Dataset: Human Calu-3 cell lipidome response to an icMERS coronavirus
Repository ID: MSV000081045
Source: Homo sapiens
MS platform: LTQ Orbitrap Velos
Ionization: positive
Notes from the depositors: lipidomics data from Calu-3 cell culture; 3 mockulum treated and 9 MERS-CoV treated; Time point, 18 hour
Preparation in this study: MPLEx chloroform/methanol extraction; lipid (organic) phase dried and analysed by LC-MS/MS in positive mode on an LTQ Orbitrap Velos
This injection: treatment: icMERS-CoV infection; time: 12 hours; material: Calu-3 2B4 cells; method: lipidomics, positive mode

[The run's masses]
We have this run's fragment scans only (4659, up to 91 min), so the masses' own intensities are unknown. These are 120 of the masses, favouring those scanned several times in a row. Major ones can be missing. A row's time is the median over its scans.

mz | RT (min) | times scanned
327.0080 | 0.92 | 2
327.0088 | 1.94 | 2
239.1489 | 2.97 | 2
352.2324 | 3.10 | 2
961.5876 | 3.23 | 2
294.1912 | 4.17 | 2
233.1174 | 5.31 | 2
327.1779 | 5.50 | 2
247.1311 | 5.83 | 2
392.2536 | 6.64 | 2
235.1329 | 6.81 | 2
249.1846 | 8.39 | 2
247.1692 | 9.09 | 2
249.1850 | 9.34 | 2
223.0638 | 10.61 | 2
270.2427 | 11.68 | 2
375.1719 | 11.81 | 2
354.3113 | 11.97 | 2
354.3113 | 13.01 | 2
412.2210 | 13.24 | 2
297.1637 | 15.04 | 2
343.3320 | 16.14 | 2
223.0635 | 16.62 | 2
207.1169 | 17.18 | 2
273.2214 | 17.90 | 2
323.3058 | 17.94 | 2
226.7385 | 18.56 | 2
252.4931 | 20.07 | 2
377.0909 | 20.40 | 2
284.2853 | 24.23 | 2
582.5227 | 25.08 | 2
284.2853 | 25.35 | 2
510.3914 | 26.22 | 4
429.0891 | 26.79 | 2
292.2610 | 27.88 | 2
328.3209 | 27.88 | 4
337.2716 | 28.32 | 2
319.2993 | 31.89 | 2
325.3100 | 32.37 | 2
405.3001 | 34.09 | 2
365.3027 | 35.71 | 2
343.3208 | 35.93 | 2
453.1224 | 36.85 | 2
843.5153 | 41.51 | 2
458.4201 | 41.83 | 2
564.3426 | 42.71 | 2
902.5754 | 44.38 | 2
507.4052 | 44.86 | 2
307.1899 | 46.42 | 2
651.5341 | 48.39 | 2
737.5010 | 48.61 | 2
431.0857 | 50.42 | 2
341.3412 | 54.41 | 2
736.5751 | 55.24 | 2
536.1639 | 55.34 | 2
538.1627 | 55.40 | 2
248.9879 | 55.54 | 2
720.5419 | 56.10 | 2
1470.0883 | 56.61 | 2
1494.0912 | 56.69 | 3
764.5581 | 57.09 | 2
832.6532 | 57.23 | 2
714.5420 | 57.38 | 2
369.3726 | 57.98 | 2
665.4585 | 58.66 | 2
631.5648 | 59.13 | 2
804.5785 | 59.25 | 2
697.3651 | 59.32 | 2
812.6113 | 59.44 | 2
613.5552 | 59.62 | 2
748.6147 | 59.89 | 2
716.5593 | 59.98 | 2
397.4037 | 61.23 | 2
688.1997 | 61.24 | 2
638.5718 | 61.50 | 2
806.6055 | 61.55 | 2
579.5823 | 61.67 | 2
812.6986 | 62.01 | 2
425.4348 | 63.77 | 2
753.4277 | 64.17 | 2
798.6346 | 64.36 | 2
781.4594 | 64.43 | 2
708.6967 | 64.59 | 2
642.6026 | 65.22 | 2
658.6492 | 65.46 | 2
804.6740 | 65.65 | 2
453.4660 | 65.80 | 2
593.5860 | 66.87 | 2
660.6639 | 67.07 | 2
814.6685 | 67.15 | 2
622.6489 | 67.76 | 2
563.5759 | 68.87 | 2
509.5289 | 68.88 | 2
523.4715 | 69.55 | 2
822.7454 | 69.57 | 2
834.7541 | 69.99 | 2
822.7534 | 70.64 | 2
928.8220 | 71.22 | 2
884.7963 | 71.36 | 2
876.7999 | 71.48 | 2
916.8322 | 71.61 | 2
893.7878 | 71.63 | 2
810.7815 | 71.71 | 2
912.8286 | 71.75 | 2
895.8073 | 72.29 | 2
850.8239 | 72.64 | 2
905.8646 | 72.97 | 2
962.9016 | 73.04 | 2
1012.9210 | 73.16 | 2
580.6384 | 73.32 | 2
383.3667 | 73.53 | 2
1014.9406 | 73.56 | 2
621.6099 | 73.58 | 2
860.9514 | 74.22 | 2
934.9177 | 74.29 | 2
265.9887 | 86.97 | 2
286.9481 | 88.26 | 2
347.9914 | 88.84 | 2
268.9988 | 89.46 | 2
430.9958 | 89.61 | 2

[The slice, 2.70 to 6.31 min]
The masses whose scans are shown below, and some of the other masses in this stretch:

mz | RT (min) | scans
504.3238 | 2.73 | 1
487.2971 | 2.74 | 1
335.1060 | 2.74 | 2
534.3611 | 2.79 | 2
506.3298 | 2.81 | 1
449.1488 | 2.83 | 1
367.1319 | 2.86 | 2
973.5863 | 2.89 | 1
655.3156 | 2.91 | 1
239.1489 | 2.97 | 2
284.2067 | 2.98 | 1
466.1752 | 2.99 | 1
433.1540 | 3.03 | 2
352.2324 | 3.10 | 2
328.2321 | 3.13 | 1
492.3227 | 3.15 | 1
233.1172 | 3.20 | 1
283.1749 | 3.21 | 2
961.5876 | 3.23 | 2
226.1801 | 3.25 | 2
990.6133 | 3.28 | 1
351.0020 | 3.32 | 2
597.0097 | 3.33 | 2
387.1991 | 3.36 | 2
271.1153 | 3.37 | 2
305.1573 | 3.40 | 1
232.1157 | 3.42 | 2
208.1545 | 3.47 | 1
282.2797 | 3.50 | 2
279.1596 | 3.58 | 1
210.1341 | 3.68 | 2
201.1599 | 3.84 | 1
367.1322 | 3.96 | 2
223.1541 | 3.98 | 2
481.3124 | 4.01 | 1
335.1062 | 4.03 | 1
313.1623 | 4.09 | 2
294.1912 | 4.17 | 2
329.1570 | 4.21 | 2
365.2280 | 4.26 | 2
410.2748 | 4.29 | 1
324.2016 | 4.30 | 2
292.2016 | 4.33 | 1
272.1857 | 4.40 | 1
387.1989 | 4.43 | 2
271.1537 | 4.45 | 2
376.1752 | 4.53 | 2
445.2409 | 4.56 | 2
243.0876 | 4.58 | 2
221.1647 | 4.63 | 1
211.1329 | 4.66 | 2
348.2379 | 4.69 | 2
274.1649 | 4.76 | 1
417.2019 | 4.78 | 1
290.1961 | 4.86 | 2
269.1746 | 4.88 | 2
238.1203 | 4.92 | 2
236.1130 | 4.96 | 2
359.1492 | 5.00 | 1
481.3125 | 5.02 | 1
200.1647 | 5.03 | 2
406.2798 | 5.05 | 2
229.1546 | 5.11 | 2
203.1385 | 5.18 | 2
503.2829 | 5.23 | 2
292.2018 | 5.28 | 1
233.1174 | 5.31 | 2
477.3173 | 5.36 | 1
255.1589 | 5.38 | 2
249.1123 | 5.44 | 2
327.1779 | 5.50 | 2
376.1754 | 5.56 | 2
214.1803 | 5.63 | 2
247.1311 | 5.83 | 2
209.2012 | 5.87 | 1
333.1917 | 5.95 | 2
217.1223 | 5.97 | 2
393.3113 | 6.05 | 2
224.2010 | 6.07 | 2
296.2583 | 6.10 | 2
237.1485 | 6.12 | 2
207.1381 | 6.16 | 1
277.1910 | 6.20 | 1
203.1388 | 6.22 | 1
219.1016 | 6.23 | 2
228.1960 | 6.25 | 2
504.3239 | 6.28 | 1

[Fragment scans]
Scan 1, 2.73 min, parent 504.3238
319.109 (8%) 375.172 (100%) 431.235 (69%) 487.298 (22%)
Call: Best ion formula, uncertain: C29H47NO4P+.
Ranked candidates for C29H43O4P [M+NH4]+:
CC(C)(C)c1cc2c(c(C(C)(C)C)c1)OP(=O)(O)Oc1c(cc(C(C)(C)C)cc1C(C)(C)C)C2: 0.47
none of these: 0.53
Peak assignments:
319.109 = C17H20O4P+ (loss of C12H27N)
375.172 = C21H28O4P+ (loss of C8H19N)
431.235 = C25H36O4P+ (loss of C4H11N)
487.298 = C29H44O4P+ (loss of NH3)

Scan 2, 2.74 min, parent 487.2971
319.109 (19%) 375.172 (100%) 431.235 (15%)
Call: Tentatively CC(C)(C)c1cc2c(c(C(C)(C)C)c1)OP(=O)(O)Oc1c(cc(C(C)(C)C)cc1C(C)(C)C)C2 (C29H43O4P, [M+H]+). Likely class: Organic phosphoric acids and derivatives.
Ranked candidates for C29H43O4P [M+H]+:
CC(C)(C)c1cc2c(c(C(C)(C)C)c1)OP(=O)(O)Oc1c(cc(C(C)(C)C)cc1C(C)(C)C)C2: 0.54
CC(C)(C)c1ccc2c(C(C)(C)C)c1Cc1c(C(C)(C)C)ccc(c1C(C)(C)C)OP(=O)(O)O2: 0.04
COP1(=O)Oc2c(cc(C(C)(C)C)cc2C(C)(C)C)-c2cc(C(C)(C)C)cc(C(C)(C)C)c2O1: 0.04
CC(C)(C)c1cc2c(c(C(C)(C)C)c1)Cc1c(cc(C(C)(C)C)cc1C(C)(C)C)OP(=O)(O)O2: 0.04
none of these: 0.34
Peak assignments:
319.109 = C17H20O4P+ (loss of C12H24)
375.172 = C21H28O4P+ (loss of C8H16)
431.235 = C25H36O4P+ (loss of C4H8)

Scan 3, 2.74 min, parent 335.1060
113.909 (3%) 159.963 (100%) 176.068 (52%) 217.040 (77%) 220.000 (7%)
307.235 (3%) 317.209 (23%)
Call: Best ion formula, uncertain: C16H19N2O4S+. Some main peaks are unassigned, so the spectrum may be mixed.

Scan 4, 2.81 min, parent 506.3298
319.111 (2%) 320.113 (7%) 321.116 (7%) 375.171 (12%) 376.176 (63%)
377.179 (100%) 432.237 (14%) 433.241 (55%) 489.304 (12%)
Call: Best ion formula, uncertain: C29H47NO4P+. The selected precursor is its M+2 isotope peak.

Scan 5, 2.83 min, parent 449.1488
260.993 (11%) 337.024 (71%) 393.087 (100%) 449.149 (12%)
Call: Tentatively CC(C)(C)c1ccc(OP2(=O)OCC3(COP(=O)(O)OC3)CO2)c(C(C)(C)C)c1 (C19H30O8P2, [M+H]+).
Ranked candidates for C19H30O8P2 [M+H]+:
CC(C)(C)c1ccc(OP2(=O)OCC3(COP(=O)(O)OC3)CO2)c(C(C)(C)C)c1: 0.51
none of these: 0.49
Peak assignments:
260.993 = C5H11O8P2+ (loss of C14H20)
337.024 = C11H15O8P2+ (loss of C8H16)
393.087 = C15H23O8P2+ (loss of C4H8)
449.149 = C19H31O8P2+ (precursor)

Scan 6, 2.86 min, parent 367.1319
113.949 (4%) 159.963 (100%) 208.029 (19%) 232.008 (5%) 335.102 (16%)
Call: Ion formula C17H23N2O5S+; adduct and structure open. This scan alone may not settle the call. Some main peaks are unassigned, so the spectrum may be mixed.

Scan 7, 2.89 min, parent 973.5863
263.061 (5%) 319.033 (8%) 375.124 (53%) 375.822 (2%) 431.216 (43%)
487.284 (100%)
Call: Best ion formula, uncertain: C58H87O8P2+. This scan alone may not settle the call.
Peak assignments:
263.061 = C10H17O4P2+
375.124 = C23H19O5+

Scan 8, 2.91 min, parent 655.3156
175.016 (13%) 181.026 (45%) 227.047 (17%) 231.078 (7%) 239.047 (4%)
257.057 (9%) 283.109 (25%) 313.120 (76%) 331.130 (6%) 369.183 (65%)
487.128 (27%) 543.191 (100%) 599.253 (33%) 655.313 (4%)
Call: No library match. Formula candidates: C40H44N2NaO5+ 0.15. Neutral losses: C4H8 to 599.253.

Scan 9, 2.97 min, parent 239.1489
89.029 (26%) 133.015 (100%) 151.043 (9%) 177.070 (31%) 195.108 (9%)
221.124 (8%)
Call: Ion formula C10H23O6+; adduct and structure open. This scan alone may not settle the call. Some main peaks are unassigned, so the spectrum may be mixed.

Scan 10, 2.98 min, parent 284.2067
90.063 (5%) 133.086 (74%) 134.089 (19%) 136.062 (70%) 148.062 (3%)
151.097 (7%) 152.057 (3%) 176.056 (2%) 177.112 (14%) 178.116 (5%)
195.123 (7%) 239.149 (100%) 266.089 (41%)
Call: Best ion formula, uncertain: C12H30NO6+.
Peak assignments:
133.086 = C6H13O3+
151.097 = C6H15O4+ (loss of C6H15NO2)
195.123 = C8H19O5+ (loss of C4H11NO)
239.149 = C10H23O6+ (loss of C2H7N)

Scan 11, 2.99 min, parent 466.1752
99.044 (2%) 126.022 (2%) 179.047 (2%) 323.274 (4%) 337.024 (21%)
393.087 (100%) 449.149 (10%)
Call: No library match. Formula: undetermined. Neutral losses: NH3 to 449.149.

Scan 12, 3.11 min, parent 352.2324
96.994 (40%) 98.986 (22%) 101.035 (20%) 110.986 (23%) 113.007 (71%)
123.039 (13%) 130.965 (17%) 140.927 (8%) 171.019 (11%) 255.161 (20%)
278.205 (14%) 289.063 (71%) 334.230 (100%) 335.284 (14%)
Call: Ion formula C16H34NO7+; adduct and structure open. This scan alone may not settle the call. Some main peaks are unassigned, so the spectrum may be mixed.

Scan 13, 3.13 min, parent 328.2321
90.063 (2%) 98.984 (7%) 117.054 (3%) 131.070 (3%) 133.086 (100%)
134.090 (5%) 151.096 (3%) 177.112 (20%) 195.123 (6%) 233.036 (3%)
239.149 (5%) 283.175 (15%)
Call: C14H34NO7+; most likely C14H30O7 as [M+NH4]+. No structure assigned. Likely class: Organooxygen compounds.
Ranked candidates for C14H30O7 [M+NH4]+:
CCOCCOCCOCCOCCOCCOCCO: 0.47
none of these: 0.53
Peak assignments:
133.086 = C6H13O3+
177.112 = C8H17O4+
195.123 = C8H19O5+ (loss of C6H15NO2)
239.149 = C10H23O6+ (loss of C4H11NO)
283.175 = C12H27O7+ (loss of C2H7N)

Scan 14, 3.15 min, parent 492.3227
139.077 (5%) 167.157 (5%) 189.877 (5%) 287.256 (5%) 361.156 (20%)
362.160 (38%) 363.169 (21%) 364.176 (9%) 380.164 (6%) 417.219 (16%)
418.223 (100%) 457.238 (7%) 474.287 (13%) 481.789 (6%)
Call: Best ion formula, uncertain: C28H47NO4P+. Another ion of the same compound would help confirm this.

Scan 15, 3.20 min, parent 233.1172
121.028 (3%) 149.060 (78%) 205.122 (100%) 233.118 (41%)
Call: [M+H-H2O]+ of C14H18O4; a weak lead is 5-(4-ethoxyphenyl)-3-methyl-5-oxopentanoic acid, CCOc1ccc(C(=O)CC(C)CC(=O)O)cc1 or something close to it. Likely class: Organooxygen compounds.
Ranked candidates for C14H18O4 [M+H-H2O]+:
5-(4-ethoxyphenyl)-3-methyl-5-oxopentanoic acid, CCOc1ccc(C(=O)CC(C)CC(=O)O)cc1: 0.29
none of these: 0.71
Peak assignments:
149.060 = C9H9O2+ (loss of C5H8O)
205.122 = C13H17O2+ (loss of CO)
233.118 = C14H17O3+ (precursor)

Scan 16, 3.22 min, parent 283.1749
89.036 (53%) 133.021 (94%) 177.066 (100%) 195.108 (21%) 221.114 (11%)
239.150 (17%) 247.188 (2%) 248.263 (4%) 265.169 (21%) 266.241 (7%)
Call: Ion formula C12H27O7+; adduct and structure open. This scan alone may not settle the call. Some main peaks are unassigned, so the spectrum may be mixed.

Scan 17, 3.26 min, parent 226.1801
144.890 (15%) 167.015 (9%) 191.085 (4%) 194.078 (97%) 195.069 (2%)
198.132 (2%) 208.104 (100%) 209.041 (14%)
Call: Best ion formula, uncertain: C13H24NO2+. This scan alone may not settle the call. Some main peaks are unassigned, so the spectrum may be mixed.

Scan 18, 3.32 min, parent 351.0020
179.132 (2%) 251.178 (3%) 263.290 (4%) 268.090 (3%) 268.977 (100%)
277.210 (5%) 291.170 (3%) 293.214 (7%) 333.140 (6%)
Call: Probably not a sample metabolite as such: salt cluster ion, C8H12O8Na5+. This scan alone may not settle the call.

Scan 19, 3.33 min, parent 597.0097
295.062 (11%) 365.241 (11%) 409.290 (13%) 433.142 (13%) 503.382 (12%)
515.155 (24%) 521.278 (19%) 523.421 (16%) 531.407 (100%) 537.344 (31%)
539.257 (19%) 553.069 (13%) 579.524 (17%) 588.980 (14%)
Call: Probably not a sample metabolite as such: salt cluster ion, C14H21O14Na8+. This scan alone may not settle the call.

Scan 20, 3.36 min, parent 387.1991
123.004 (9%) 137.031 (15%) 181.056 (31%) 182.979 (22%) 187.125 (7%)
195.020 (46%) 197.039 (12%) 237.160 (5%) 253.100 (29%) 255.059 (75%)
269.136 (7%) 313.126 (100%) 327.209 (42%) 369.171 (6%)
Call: Best ion formula, uncertain: C17H32NaO8+. This scan alone may not settle the call. Some main peaks are unassigned, so the spectrum may be mixed.

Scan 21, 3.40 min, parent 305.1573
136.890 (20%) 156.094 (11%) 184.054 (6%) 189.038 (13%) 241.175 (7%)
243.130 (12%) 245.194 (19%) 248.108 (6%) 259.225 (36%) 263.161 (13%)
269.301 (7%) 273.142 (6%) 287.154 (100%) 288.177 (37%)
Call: Ion formula C12H26NaO7+; adduct and structure open. Another ion of the same compound would help confirm this. Some main peaks are unassigned, so the spectrum may be mixed.

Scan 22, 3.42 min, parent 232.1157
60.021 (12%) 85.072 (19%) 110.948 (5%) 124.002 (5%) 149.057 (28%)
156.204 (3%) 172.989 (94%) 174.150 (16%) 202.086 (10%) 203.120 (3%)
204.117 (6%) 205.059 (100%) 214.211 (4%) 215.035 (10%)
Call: Ion formula C8H19NNaO5+; adduct and structure open. Another ion of the same compound would help confirm this. Some main peaks are unassigned, so the spectrum may be mixed.

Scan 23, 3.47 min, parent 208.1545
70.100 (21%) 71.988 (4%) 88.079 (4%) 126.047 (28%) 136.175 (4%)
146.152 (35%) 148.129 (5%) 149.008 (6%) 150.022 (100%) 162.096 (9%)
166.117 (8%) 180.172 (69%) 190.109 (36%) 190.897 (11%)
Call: Best ion formula, uncertain: C9H22NO4+. This scan alone may not settle the call. Some main peaks are unassigned, so the spectrum may be mixed.

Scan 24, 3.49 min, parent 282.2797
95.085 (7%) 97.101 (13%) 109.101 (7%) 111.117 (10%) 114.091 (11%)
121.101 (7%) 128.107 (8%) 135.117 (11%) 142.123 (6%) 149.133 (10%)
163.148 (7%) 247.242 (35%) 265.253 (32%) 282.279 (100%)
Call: Tentatively the lipid FA 18:1 amide (C18H35NO, [M+H]+).
Peak assignments:
95.085 = C7H11+ (loss of C11H25NO)
97.101 = C7H13+ (loss of C11H23NO)
109.101 = C8H13+ (loss of C10H23NO)
111.117 = C8H15+ (loss of C10H21NO)
114.091 = C6H12NO+ (loss of C12H24)
121.101 = C9H13+
128.107 = C7H14NO+ (loss of C11H22)
135.117 = C10H15+
142.123 = C8H16NO+ (loss of C10H20)
149.133 = C11H17+
247.242 = C18H31+ (loss of H2O + NH3)
265.253 = C18H33O+ (loss of NH3)
282.279 = C18H36NO+ (precursor)

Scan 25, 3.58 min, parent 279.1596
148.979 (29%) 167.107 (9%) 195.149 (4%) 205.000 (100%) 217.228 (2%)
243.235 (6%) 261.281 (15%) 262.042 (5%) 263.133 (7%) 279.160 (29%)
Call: Best ion formula, uncertain: C16H23O4+. This scan alone may not settle the call. Some main peaks are unassigned, so the spectrum may be mixed.

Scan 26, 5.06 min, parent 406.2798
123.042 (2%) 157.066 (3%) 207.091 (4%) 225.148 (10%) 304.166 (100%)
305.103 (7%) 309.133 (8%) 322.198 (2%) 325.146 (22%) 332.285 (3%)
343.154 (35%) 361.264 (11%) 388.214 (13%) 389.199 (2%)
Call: Best ion formula, uncertain: C20H40NO7+. This spectrum alone may not be enough to confirm it. Some main peaks are unassigned, so the spectrum may be mixed.

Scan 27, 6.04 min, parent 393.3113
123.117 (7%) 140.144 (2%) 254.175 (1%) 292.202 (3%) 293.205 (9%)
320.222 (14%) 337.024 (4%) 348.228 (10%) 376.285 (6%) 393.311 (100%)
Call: Best ion formula, uncertain: C23H41N2O3+. This scan alone may not settle the call.
Peak assignments:
123.117 = C9H15+
140.144 = C9H18N+
254.175 = C14H24NO3+ (loss of C9H17N)
320.222 = C19H30NO3+ (loss of C4H11N)
376.285 = C23H38NO3+ (loss of NH3)
393.311 = C23H41N2O3+ (precursor)

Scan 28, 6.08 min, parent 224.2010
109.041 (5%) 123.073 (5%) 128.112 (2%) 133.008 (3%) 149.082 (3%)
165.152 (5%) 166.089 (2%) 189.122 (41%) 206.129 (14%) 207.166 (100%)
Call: Ion formula C14H26NO+; adduct and structure open. This scan alone may not settle the call. Some main peaks are unassigned, so the spectrum may be mixed.

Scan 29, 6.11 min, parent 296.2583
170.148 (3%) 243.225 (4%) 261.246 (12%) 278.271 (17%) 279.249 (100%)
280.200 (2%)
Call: Ion formula C18H34NO2+; adduct and structure open. This scan alone may not settle the call. Some main peaks are unassigned, so the spectrum may be mixed.

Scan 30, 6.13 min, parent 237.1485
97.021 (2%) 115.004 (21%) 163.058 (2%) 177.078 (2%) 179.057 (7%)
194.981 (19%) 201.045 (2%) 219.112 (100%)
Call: Ion formula C14H21O3+; adduct and structure open. This scan alone may not settle the call. Some main peaks are unassigned, so the spectrum may be mixed.

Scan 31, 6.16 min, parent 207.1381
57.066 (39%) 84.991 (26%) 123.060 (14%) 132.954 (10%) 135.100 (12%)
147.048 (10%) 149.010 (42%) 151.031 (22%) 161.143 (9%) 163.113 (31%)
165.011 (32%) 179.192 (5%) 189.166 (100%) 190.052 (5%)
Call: Best ion formula, uncertain: C13H19O2+. This scan alone may not settle the call. Some main peaks are unassigned, so the spectrum may be mixed.

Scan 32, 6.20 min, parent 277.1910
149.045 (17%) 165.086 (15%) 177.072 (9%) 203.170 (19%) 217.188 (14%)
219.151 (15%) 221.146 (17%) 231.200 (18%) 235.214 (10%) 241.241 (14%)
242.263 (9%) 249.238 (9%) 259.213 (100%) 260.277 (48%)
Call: Best ion formula, uncertain: C16H25N2O2+. This scan alone may not settle the call.

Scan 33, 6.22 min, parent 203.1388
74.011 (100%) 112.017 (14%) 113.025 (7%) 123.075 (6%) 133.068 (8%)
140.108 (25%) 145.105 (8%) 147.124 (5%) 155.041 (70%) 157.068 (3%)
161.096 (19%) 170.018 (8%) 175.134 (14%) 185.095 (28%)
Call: Best ion formula, uncertain: C9H19N2O3+.

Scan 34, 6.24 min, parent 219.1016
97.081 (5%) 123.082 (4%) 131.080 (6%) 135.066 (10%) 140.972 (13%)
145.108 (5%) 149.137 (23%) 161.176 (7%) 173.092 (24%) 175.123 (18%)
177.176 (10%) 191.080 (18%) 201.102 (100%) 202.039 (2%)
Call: Ion formula C13H15O3+; adduct and structure open. This scan alone may not settle the call. Some main peaks are unassigned, so the spectrum may be mixed.

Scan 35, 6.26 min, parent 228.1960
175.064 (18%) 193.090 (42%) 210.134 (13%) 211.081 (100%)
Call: Best ion formula, uncertain: C13H26NO2+. Some main peaks are unassigned, so the spectrum may be mixed.

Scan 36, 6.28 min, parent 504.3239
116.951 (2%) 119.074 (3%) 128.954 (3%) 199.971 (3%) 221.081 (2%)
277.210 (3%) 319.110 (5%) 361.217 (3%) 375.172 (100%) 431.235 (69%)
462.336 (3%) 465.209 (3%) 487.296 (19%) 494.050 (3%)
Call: Best ion formula, uncertain: C29H47NO4P+.
Ranked candidates for C29H43O4P [M+NH4]+:
CC(C)(C)c1cc2c(c(C(C)(C)C)c1)OP(=O)(O)Oc1c(cc(C(C)(C)C)cc1C(C)(C)C)C2: 0.47
none of these: 0.53
Peak assignments:
319.110 = C17H20O4P+ (loss of C12H27N)
375.172 = C21H28O4P+ (loss of C8H19N)
431.235 = C25H36O4P+ (loss of C4H11N)
487.296 = C29H44O4P+ (loss of NH3)

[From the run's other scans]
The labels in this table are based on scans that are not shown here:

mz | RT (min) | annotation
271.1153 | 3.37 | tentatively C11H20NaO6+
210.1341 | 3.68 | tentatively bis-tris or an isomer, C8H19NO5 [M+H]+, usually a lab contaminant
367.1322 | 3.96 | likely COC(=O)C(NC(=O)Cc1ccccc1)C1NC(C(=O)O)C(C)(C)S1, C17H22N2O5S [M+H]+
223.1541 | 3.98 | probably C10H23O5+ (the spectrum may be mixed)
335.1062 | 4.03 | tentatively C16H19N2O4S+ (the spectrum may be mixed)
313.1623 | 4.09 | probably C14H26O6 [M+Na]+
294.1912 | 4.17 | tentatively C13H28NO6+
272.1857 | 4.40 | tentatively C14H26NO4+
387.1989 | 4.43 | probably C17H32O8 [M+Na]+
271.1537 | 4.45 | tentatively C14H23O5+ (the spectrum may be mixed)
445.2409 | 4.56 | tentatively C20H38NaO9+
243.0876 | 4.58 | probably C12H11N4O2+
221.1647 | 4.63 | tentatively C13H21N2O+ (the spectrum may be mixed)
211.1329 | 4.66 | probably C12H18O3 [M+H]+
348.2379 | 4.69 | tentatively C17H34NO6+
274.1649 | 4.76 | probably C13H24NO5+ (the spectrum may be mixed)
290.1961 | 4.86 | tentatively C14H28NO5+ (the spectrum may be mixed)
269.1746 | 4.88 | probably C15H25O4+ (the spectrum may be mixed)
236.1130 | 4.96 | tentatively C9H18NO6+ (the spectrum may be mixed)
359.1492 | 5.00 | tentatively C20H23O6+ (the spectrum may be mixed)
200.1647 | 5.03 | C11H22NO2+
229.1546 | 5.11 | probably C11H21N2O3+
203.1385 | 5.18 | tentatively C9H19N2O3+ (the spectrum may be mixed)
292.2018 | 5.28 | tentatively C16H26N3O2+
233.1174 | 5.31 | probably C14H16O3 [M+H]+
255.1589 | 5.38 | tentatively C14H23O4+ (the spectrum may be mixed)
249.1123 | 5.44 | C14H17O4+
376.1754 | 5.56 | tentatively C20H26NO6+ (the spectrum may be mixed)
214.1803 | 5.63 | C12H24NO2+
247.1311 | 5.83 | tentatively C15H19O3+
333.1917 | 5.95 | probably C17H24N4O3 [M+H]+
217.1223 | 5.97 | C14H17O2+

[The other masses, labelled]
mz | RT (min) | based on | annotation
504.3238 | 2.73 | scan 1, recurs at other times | tentatively C29H47NO4P+ (perhaps background, or a peak's tail)
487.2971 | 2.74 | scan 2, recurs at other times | tentatively CC(C)(C)c1cc2c(c(C(C)(C)C)c1)OP(=O)(O)Oc1c(cc(C(C)(C)C)cc1C(C)(C)C)C2, C29H43O4P [M+H]+, usually a lab contaminant (perhaps background, or a peak's tail)
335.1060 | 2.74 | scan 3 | tentatively C16H19N2O4S+ (the spectrum may be mixed)
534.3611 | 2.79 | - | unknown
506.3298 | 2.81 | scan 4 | perhaps an isotope peak of C29H47NO4P+
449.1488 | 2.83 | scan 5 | tentatively CC(C)(C)c1ccc(OP2(=O)OCC3(COP(=O)(O)OC3)CO2)c(C(C)(C)C)c1, C19H30O8P2 [M+H]+, usually a lab contaminant
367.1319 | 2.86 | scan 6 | probably C17H23N2O5S+ (the spectrum may be mixed)
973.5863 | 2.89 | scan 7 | tentatively C58H87O8P2+
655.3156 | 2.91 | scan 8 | unknown
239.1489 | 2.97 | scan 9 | probably C10H23O6+ (the spectrum may be mixed)
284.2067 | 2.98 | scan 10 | tentatively C12H30NO6+
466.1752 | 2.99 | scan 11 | unknown
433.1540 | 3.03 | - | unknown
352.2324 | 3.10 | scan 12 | probably C16H34NO7+ (the spectrum may be mixed)
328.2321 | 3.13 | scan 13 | probably C14H30O7 [M+NH4]+
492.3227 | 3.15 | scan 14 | tentatively C28H47NO4P+
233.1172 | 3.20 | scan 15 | tentatively 5-(4-ethoxyphenyl)-3-methyl-5-oxopentanoic acid or an isomer, C14H18O4 [M+H-H2O]+
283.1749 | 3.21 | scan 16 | probably C12H27O7+ (the spectrum may be mixed)
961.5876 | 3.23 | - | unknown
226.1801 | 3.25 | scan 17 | tentatively C13H24NO2+ (the spectrum may be mixed)
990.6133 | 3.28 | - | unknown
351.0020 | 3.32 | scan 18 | probably a salt cluster ion
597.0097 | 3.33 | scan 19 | probably a salt cluster ion
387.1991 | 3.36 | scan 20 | tentatively C17H32NaO8+ (the spectrum may be mixed)
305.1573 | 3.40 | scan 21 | probably C12H26NaO7+ (the spectrum may be mixed)
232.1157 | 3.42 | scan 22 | probably C8H19NNaO5+ (the spectrum may be mixed)
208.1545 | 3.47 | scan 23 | tentatively C9H22NO4+ (the spectrum may be mixed)
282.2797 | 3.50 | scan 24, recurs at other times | tentatively FA 18:1 amide, C18H35NO [M+H]+, usually a lab contaminant (perhaps background, or a peak's tail)
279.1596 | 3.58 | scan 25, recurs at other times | tentatively C16H23O4+ (the spectrum may be mixed) (perhaps background, or a peak's tail)
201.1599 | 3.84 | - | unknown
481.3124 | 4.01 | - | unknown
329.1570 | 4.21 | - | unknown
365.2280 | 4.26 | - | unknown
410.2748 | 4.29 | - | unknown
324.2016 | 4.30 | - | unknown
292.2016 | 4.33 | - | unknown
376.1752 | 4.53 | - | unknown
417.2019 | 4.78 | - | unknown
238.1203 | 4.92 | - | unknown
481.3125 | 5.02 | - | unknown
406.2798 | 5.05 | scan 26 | tentatively C20H40NO7+ (the spectrum may be mixed)
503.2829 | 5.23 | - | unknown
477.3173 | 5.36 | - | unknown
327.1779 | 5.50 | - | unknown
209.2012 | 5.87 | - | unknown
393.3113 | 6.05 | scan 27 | tentatively C23H41N2O3+
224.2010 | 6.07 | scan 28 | probably C14H26NO+ (the spectrum may be mixed)
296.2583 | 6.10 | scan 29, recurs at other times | probably C18H34NO2+ (the spectrum may be mixed) (perhaps background, or a peak's tail)
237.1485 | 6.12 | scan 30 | probably C14H21O3+ (the spectrum may be mixed)
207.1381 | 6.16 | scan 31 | tentatively C13H19O2+ (the spectrum may be mixed)
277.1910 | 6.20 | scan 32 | tentatively C16H25N2O2+
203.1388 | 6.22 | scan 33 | tentatively C9H19N2O3+
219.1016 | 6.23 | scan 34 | probably C13H15O3+ (the spectrum may be mixed)
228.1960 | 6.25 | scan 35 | tentatively C13H26NO2+ (the spectrum may be mixed)
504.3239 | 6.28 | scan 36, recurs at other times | tentatively C29H47NO4P+ (perhaps background, or a peak's tail)